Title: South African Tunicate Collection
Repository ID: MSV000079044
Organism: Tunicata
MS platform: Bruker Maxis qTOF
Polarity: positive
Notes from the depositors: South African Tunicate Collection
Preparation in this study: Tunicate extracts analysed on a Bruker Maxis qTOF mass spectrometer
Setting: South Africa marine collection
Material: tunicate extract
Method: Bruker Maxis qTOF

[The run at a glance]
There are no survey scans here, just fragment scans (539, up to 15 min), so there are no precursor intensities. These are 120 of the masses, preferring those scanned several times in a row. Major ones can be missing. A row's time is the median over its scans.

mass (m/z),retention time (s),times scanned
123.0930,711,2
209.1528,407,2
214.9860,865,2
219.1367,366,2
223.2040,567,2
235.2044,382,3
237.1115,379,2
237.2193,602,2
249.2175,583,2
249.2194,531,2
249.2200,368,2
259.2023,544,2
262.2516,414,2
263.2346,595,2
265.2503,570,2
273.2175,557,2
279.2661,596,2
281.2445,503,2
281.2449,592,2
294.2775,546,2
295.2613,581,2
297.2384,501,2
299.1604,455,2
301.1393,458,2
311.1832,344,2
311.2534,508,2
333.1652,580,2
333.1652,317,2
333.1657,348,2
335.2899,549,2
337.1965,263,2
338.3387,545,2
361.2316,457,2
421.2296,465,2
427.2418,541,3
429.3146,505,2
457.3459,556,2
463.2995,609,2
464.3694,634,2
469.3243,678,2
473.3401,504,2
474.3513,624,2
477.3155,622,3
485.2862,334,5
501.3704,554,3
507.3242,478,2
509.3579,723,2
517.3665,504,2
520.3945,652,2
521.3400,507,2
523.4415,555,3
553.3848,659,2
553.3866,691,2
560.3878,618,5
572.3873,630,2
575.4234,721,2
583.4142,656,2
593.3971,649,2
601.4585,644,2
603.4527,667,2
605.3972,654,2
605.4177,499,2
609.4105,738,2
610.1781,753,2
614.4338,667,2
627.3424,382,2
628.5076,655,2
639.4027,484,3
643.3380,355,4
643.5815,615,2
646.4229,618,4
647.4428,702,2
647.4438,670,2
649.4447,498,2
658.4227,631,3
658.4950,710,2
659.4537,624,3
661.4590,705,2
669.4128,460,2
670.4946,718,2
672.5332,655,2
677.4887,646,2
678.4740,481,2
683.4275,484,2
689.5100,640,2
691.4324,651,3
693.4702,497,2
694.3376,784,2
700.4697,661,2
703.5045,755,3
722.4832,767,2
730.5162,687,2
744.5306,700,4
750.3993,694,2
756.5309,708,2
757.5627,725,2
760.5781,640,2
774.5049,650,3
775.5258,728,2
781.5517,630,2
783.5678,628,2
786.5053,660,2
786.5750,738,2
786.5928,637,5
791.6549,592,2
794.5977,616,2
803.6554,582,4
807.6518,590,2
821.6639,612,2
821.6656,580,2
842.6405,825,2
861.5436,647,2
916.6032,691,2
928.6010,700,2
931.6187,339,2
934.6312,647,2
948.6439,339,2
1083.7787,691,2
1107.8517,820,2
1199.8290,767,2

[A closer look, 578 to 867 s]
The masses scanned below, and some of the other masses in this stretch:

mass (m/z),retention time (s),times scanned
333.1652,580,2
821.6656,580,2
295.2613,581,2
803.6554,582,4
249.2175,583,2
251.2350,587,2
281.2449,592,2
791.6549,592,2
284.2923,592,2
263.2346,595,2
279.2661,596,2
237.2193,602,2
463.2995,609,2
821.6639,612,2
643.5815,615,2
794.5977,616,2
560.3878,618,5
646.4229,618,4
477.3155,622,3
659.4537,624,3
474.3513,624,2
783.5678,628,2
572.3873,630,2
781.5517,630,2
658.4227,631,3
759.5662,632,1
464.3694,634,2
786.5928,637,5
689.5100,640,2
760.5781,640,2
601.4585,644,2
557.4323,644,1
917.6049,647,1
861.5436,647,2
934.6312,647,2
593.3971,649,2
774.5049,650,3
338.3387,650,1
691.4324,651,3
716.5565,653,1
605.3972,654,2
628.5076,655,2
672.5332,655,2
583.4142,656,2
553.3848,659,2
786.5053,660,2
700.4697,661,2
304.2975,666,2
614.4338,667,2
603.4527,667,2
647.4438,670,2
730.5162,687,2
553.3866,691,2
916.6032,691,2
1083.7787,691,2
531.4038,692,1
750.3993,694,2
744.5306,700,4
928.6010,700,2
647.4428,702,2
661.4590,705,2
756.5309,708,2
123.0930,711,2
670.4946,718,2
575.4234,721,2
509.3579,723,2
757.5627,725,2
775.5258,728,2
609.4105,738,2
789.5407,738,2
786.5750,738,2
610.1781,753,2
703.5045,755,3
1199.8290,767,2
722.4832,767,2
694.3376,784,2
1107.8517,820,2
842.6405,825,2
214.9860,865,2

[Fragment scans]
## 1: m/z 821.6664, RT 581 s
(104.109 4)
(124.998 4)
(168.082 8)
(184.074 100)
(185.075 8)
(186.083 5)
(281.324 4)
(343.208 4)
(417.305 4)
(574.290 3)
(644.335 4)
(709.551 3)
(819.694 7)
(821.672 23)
Tentative composition C45H94N2O8P+. Confidence 0.62.
Fragment ions: 168.082 = C12H10N+; 184.074 = C5H15NO4P+; 821.672 = precursor

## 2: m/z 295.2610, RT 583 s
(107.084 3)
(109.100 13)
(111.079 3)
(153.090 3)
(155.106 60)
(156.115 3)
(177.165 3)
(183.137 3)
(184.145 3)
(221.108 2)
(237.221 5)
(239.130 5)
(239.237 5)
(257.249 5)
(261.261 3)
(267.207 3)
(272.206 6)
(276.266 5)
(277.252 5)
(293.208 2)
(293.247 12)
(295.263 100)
Tentative composition C19H35O2+. A better scan would help confirm this. Confidence 0.79.
Fragment ions: 153.090 = C9H13O2+; 155.106 = C9H15O2+; 177.165 = C13H21+; 183.137 = C11H19O2+; 237.221 = C16H29O+ (C3H6O lost); 239.237 = C16H31O+ (C3H4O lost); 257.249 = C16H33O2+ (C3H2 lost); 277.252 = C19H33O+ (H2O lost); 295.263 = precursor

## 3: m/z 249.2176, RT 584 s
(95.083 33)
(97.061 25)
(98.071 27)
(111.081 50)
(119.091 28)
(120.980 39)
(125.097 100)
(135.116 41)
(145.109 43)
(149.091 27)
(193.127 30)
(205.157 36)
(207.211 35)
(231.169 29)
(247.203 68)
Low-mass fragments fit 149.091 C5H13N2O3+. Ranked ion formulas (unconfirmed): C12H29N2O3+, score 0.09.

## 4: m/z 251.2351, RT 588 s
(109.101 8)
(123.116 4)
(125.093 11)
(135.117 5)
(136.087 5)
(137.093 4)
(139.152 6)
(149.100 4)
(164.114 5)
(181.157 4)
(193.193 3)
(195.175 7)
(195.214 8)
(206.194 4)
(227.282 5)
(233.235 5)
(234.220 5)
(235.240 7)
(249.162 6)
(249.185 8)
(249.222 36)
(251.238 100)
Composition C17H31O+; not identified further. A better scan would help confirm this.

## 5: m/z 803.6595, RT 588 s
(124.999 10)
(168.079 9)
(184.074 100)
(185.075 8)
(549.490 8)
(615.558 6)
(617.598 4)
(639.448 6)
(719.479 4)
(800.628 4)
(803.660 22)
Tentative composition C45H92N2O7P+. Confidence 0.82.
Fragment ions: 168.079 = C5H15NO3P+; 184.074 = C5H15NO4P+; 549.490 = C35H65O4+; 803.660 = precursor

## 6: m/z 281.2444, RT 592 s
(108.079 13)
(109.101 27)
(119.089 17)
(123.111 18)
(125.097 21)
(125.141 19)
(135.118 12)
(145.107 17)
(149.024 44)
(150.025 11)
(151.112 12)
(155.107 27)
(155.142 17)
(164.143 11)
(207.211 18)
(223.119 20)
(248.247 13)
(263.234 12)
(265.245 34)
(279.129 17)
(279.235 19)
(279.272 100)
Mass differences fit H2O to 263.234.

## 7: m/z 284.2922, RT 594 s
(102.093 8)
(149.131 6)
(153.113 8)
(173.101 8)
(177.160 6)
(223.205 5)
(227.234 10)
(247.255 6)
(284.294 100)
Tentative composition C18H38NO+. A better scan would help confirm this.

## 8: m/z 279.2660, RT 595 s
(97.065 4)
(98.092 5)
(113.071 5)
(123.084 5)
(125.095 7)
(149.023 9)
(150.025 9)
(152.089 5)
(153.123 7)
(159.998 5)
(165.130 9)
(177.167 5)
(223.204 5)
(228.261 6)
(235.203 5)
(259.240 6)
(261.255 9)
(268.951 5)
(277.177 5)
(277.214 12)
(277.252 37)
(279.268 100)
Tentative composition C19H35O+. A better scan would help confirm this.

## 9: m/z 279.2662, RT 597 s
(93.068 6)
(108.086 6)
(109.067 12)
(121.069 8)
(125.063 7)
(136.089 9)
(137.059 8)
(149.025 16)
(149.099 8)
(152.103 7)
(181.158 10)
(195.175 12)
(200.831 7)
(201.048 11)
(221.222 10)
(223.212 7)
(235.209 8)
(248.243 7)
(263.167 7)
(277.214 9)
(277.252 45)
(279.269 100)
Tentative composition C19H35O+. A better scan would help confirm this.

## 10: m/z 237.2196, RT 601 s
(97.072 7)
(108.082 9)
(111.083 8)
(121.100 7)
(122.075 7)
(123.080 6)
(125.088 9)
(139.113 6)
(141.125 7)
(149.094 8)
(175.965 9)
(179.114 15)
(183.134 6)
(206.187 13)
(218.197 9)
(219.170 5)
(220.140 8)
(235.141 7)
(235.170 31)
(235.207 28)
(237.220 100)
Tentative composition C16H29O+. A better scan would help confirm this.

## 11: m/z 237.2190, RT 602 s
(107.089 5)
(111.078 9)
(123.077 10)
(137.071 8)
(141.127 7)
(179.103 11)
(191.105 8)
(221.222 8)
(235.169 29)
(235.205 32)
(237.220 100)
Tentative composition C16H29O+. A better scan would help confirm this.

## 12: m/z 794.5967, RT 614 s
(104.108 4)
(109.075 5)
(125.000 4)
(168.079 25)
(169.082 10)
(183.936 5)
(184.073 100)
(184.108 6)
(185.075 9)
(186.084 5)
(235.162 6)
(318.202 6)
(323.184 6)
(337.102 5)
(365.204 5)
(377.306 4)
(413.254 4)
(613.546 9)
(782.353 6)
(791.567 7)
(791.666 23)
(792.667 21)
A weak lead: PC O-38:6, C46H82NO7P, [M+H]+. What was isolated is the M+2 isotope of that ion. Confidence 0.50.

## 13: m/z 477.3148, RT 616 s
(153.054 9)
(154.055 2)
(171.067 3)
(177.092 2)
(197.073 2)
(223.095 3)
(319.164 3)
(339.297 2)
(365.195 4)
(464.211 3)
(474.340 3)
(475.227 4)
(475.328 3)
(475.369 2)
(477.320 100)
Tentative composition C26H46NaO6+. A better scan would help confirm this.

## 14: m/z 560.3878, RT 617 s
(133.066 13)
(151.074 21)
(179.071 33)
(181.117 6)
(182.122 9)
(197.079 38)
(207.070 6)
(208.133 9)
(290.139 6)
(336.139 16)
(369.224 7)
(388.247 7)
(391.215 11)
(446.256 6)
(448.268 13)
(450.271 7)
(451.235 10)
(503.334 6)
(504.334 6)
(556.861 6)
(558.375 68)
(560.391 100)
Tentative composition C31H55NNaO6+. Confidence 0.59.
Fragment ions: 133.066 = C9H9O+; 179.071 = C10H11O3+; 197.079 = C8H14NaO4+; 208.133 = C12H18NO2+; 369.224 = C18H34NaO6+; 388.247 = C21H35NNaO4+; 446.256 = C23H37NNaO6+; 448.268 = C23H39NNaO6+; 503.334 = C28H48NaO6+ (C3H7N lost); 504.334 = C27H47NNaO6+ (C4H8 lost); 560.391 = precursor

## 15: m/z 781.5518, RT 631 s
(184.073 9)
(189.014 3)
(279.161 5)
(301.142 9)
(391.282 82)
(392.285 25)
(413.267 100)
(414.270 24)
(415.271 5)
Tentative composition C44H79NO8P+. What was isolated is the M+1 isotope of that ion. Confidence 0.59.

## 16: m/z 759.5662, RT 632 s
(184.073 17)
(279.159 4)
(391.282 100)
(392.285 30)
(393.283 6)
Tentative composition C44H80NaO8+. Confidence 0.78.
Ranked candidates for C22H40O4 [2M+Na]+: 0.10 dioctyl hex-3-enedioate, CCCCCCCCOC(=O)CC=CCC(=O)OCCCCCCCC; 0.05 dioctyl (Z)-2,3-dimethylbut-2-enedioate, CCCCCCCCOC(=O)C(C)=C(C)C(=O)OCCCCCCCC; 0.03 CCCCC(CC)COC(=O)CC=CCC(=O)OCC(CC)CCCC (in silico); 0.82 something else
Fragment ions: 393.283 = C20H41O7+

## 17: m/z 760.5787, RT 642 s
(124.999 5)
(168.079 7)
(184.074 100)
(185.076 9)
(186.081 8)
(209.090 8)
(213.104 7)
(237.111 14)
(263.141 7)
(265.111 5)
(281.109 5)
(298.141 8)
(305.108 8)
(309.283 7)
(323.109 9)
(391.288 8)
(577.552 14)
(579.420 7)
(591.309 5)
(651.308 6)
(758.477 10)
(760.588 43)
Probably PC 34:1, C42H82NO8P, as [M+H]+. Confidence 0.89.
Fragment ions: 124.999 = C2H6O4P+; 168.079 = C5H15NO3P+; 184.074 = C5H15NO4P+; 237.111 = C13H17O4+; 298.141 = C11H25NO6P+; 760.588 = precursor

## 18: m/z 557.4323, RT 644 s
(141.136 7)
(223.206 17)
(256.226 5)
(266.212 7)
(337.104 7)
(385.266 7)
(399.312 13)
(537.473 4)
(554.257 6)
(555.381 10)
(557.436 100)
Tentatively Vecuronium, CC(=O)OC1CC2CCC3C(CCC4(C)C3CC([N+]3(C)CCCCC3)C4OC(C)=O)C2(C)CC1N1CCCCC1 (C34H57N2O4, [M]+). Confidence 0.61.
Fragment ions: 223.206 = C15H27O+; 256.226 = C15H30NO2+; 266.212 = C16H28NO2+; 557.436 = precursor

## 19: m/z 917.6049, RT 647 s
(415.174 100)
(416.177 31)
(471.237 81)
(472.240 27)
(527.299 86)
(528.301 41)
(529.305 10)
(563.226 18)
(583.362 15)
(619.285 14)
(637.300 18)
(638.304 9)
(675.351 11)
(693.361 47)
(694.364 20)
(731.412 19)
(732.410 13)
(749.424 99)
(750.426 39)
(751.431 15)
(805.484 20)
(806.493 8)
Tentatively CC(C)(C)c1cc(CCC(=O)OCC(CO)(COC(=O)CCc2cc(C(C)(C)C)c(O)c(C(C)(C)C)c2)COC(=O)CCc2cc(C(C)(C)C)c(O)c(C(C)(C)C)c2)cc(C(C)(C)C)c1O (C56H84O10, [M+H]+). Confidence 0.66.
Ranked candidates for C56H84O10 [M+H]+: 0.66 CC(C)(C)c1cc(CCC(=O)OCC(CO)(COC(=O)CCc2cc(C(C)(C)C)c(O)c(C(C)(C)C)c2)COC(=O)CCc2cc(C(C)(C)C)c(O)c(C(C)(C)C)c2)cc(C(C)(C)C)c1O; 0.34 something else
Fragment ions: 415.174 = C23H27O7+; 471.237 = C27H35O7+; 527.299 = C31H43O7+; 563.226 = C32H35O9+; 583.362 = C35H51O7+; 637.300 = C36H45O10+; 675.351 = C40H51O9+; 693.361 = C40H53O10+; 731.412 = C44H59O9+; 749.424 = C44H61O10+; 805.484 = C48H69O10+

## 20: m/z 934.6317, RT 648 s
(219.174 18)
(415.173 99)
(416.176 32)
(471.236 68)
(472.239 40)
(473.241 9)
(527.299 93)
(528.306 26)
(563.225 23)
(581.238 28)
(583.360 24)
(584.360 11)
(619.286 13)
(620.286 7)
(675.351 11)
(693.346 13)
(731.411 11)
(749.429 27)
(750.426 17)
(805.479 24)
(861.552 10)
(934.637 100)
Comes out with scan 19, and together they fit one molecule, C56H84O10, as [M+H]+ there and [M+NH4]+ here. That would make the ion C56H88NO10+.
Fragment ions: 219.174 = C15H23O+; 527.299 = C31H43O7+; 581.238 = C32H37O10+; 583.360 = C35H51O7+; 584.360 = C34H50NO7+; 749.429 = C44H61O10+; 750.426 = C43H60NO10+; 861.552 = C52H77O10+ (C4H11N lost); 934.637 = precursor

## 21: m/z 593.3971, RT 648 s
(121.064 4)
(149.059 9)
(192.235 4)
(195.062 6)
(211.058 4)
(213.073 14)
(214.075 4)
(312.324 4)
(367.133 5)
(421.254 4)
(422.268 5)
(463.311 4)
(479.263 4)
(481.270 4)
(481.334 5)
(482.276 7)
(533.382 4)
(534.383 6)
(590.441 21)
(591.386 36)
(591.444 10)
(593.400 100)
Tentative composition C32H58NaO8+.

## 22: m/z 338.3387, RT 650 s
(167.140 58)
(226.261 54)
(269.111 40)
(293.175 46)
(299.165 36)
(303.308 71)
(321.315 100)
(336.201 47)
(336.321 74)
Tentative composition C22H44NO+. A better scan would help confirm this.

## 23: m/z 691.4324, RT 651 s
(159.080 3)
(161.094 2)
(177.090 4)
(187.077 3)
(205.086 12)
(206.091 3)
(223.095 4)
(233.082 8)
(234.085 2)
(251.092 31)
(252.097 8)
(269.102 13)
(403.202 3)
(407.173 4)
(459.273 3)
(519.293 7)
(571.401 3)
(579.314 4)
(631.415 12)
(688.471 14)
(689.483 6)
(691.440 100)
Tentative composition C37H64NaO10+. Confidence 0.59.
Fragment ions: 159.080 = C11H11O+; 161.094 = C9H14NaO+; 177.090 = C9H14NaO2+; 187.077 = C12H11O2+; 205.086 = C12H13O3+; 233.082 = C13H13O4+; 269.102 = C13H17O6+; 459.273 = C25H40NaO6+; 519.293 = C27H44NaO8+; 579.314 = C29H48NaO10+; 631.415 = C35H60NaO8+ (C2H4O2 lost); 691.440 = precursor

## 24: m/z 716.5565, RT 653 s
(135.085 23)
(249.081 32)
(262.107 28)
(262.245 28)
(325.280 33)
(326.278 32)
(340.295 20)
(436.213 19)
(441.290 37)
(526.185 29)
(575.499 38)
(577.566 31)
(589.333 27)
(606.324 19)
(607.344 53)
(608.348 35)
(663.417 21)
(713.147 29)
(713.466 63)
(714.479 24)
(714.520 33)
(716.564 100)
Tentative composition C40H79NO7P+. A better scan would help confirm this. Some main peaks are unassigned, so the spectrum may be mixed.

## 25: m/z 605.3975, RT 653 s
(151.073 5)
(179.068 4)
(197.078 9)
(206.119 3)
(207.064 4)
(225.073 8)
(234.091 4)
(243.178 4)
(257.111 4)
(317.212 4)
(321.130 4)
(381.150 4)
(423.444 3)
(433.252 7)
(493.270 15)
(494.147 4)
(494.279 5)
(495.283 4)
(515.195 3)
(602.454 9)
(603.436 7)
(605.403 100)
Tentative composition C33H58NaO8+. A better scan would help confirm this.

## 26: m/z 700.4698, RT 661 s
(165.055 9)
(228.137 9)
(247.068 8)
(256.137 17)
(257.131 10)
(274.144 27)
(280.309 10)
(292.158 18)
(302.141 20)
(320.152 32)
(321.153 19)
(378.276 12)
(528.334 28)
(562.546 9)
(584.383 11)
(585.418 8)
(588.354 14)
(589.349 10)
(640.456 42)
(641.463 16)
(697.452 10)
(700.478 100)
Ranked ion formulas (unconfirmed): C41H67NO6P+, score 0.14.

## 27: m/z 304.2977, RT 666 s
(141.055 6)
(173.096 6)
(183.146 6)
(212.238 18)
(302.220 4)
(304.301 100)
Tentative composition C21H38N+.

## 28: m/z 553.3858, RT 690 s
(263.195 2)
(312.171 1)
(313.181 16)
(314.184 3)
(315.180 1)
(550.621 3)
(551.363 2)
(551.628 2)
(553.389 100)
Tentative composition C30H58NaO5S+. Confidence 0.71.
Ranked candidates for C30H58O5S [M+Na]+: 0.37 Didodecyl 3,3'-sulphinylbispropionate, CCCCCCCCCCCCOC(=O)CC[S+]([O-])CCC(=O)OCCCCCCCCCCCC; 0.63 something else
Fragment ions: 313.181 = C15H30NaO3S+; 553.389 = precursor

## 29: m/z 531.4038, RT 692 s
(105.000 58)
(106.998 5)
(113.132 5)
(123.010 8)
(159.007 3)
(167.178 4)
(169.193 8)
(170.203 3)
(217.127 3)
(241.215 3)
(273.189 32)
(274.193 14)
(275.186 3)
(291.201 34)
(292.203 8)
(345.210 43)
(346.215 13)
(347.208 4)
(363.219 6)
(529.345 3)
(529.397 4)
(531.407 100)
[M+H]+ of C30H58O5S; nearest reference CCCCCCCCCCCCOC(=O)CCSCCC(=O)OCCCCCCC(O)CCCCC, or a close isomer. Chain, branch and double-bond positions are not determined. Class: Carboxylic acids and derivatives.
Fragment ions: 105.000 = C3H5O2S+; 113.132 = C8H17+; 123.010 = C3H7O3S+; 241.215 = C15H29O2+; 273.189 = C15H29O2S+; 291.201 = C15H31O3S+; 345.210 = C18H33O4S+; 363.219 = C18H35O5S+; 531.407 = precursor

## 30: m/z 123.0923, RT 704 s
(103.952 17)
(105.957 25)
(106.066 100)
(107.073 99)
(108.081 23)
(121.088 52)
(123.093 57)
Tentative composition C7H11N2+. Confidence 0.65.
Fragment ions: 106.066 = C7H8N+ (NH3 lost)

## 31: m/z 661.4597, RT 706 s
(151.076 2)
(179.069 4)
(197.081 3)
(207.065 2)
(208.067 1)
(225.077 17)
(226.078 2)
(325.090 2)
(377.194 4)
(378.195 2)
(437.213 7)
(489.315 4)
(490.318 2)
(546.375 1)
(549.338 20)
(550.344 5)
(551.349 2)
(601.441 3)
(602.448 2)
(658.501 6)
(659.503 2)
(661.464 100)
Tentative composition C37H66NaO8+. Confidence 0.57.
Fragment ions: 151.076 = C9H11O2+; 197.081 = C10H13O4+; 207.065 = C11H11O4+; 225.077 = C11H13O5+; 377.194 = C19H30NaO6+; 437.213 = C21H34NaO8+; 549.338 = C29H50NaO8+; 601.441 = C35H62NaO6+ (C2H4O2 lost); 661.464 = precursor

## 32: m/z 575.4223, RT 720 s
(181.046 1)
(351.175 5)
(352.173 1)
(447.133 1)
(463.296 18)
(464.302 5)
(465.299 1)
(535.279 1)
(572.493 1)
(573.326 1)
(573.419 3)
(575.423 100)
Ranked ion formulas (unconfirmed): C35H60O4P+, score 0.10.

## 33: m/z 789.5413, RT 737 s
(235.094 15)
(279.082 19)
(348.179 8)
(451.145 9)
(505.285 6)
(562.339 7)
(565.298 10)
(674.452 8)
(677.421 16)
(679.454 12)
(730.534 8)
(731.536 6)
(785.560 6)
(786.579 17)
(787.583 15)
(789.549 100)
Tentative composition C44H79NaO8P+. Another ion of the same compound would help confirm this.

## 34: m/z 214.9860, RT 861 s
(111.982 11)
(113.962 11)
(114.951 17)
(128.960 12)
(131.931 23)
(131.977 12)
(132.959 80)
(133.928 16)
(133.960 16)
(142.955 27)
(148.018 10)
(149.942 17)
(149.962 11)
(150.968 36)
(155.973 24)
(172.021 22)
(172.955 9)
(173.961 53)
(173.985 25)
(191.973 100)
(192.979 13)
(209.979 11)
Likely inorganic or metal-containing ion. Confidence 0.80.

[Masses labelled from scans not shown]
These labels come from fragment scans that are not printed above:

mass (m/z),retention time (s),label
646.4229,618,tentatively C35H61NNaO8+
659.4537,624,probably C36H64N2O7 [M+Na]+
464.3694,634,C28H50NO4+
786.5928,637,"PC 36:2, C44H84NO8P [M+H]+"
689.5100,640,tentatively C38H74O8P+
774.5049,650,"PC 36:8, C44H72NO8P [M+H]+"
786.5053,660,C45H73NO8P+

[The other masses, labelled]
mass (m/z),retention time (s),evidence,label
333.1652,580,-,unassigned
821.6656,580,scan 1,tentatively C45H94N2O8P+
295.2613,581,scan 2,tentatively C19H35O2+
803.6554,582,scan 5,tentatively C45H92N2O7P+
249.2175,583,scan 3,unassigned
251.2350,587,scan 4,probably C17H31O+
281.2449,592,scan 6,unassigned
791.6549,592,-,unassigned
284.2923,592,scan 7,tentatively C18H38NO+
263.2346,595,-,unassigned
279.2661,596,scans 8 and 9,tentatively C19H35O+
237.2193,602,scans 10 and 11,tentatively C16H29O+
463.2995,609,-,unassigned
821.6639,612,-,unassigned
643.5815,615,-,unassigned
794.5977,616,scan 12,perhaps an isotope peak of C46H83NO7P+
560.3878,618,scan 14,tentatively C31H55NNaO6+
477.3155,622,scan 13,tentatively C26H46NaO6+
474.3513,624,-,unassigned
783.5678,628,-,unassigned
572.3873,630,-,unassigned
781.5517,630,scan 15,perhaps an isotope peak of C44H79NO8P+
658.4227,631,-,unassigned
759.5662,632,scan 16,tentatively C44H80NaO8+
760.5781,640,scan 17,"likely PC 34:1, C42H82NO8P [M+H]+"
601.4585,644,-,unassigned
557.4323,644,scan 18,"tentatively Vecuronium, C34H57N2O4 [M]+"
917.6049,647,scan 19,"tentatively CC(C)(C)c1cc(CCC(=O)OCC(CO)(COC(=O)CCc2cc(C(C)(C)C)c(O)c(C(C)(C)C)c2)COC(=O)CCc2cc(C(C)(C)C)c(O)c(C(C)(C)C)c2)cc(C(C)(C)C)c1O, C56H84O10 [M+H]+, usually a lab contaminant"
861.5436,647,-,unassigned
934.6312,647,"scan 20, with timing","probably [M+NH4]+ of the molecule that gives 917.6049 (C56H84O10), usually a lab contaminant"
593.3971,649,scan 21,tentatively C32H58NaO8+
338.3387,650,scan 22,tentatively C22H44NO+
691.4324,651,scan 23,tentatively C37H64NaO10+
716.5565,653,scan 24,tentatively C40H79NO7P+ (the spectrum may be mixed)
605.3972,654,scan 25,tentatively C33H58NaO8+
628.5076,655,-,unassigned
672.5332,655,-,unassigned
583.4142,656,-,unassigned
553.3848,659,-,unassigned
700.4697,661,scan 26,unassigned
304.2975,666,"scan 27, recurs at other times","tentatively C21H38N+ (perhaps background, or a peak's tail)"
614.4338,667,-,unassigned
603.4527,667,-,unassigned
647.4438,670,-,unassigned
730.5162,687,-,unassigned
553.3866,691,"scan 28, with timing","probably [M+Na]+ of the molecule that gives 531.4038 (tentatively CCCCCCCCCCCCOC(=O)CCSCCC(=O)OCCCCCCC(O)CCCCC or an isomer), usually a lab contaminant"
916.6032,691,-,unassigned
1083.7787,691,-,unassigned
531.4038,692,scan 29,"tentatively CCCCCCCCCCCCOC(=O)CCSCCC(=O)OCCCCCCC(O)CCCCC or an isomer, C30H58O5S [M+H]+, usually a lab contaminant"
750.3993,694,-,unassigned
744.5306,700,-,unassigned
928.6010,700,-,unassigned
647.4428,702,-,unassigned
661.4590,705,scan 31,tentatively C37H66NaO8+
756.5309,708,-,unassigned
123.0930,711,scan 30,tentatively C7H11N2+
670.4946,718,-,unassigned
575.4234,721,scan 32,unassigned
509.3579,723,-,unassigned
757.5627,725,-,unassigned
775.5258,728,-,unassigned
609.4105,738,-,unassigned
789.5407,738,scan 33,tentatively C44H79NaO8P+
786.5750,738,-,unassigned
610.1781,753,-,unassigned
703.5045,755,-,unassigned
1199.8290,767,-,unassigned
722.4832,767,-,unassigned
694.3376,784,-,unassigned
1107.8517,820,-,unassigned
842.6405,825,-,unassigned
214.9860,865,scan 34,probably an inorganic or metal-containing ion

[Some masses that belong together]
- At 647 s, 2 masses probably come from one molecule, tentatively CC(C)(C)c1cc(CCC(=O)OCC(CO)(COC(=O)CCc2cc(C(C)(C)C)c(O)c(C(C)(C)C)c2)COC(=O)CCc2cc(C(C)(C)C)c(O)c(C(C)(C)C)c2)cc(C(C)(C)C)c1O (C56H84O10), usually a lab contaminant: 917.6049 [M+H]+ and 934.6312 [M+NH4]+.
- At 692 s, 2 masses probably come from one molecule, tentatively CCCCCCCCCCCCOC(=O)CCSCCC(=O)OCCCCCCC(O)CCCCC or an isomer (C30H58O5S), usually a lab contaminant: 531.4038 [M+H]+ and 553.3866 [M+Na]+.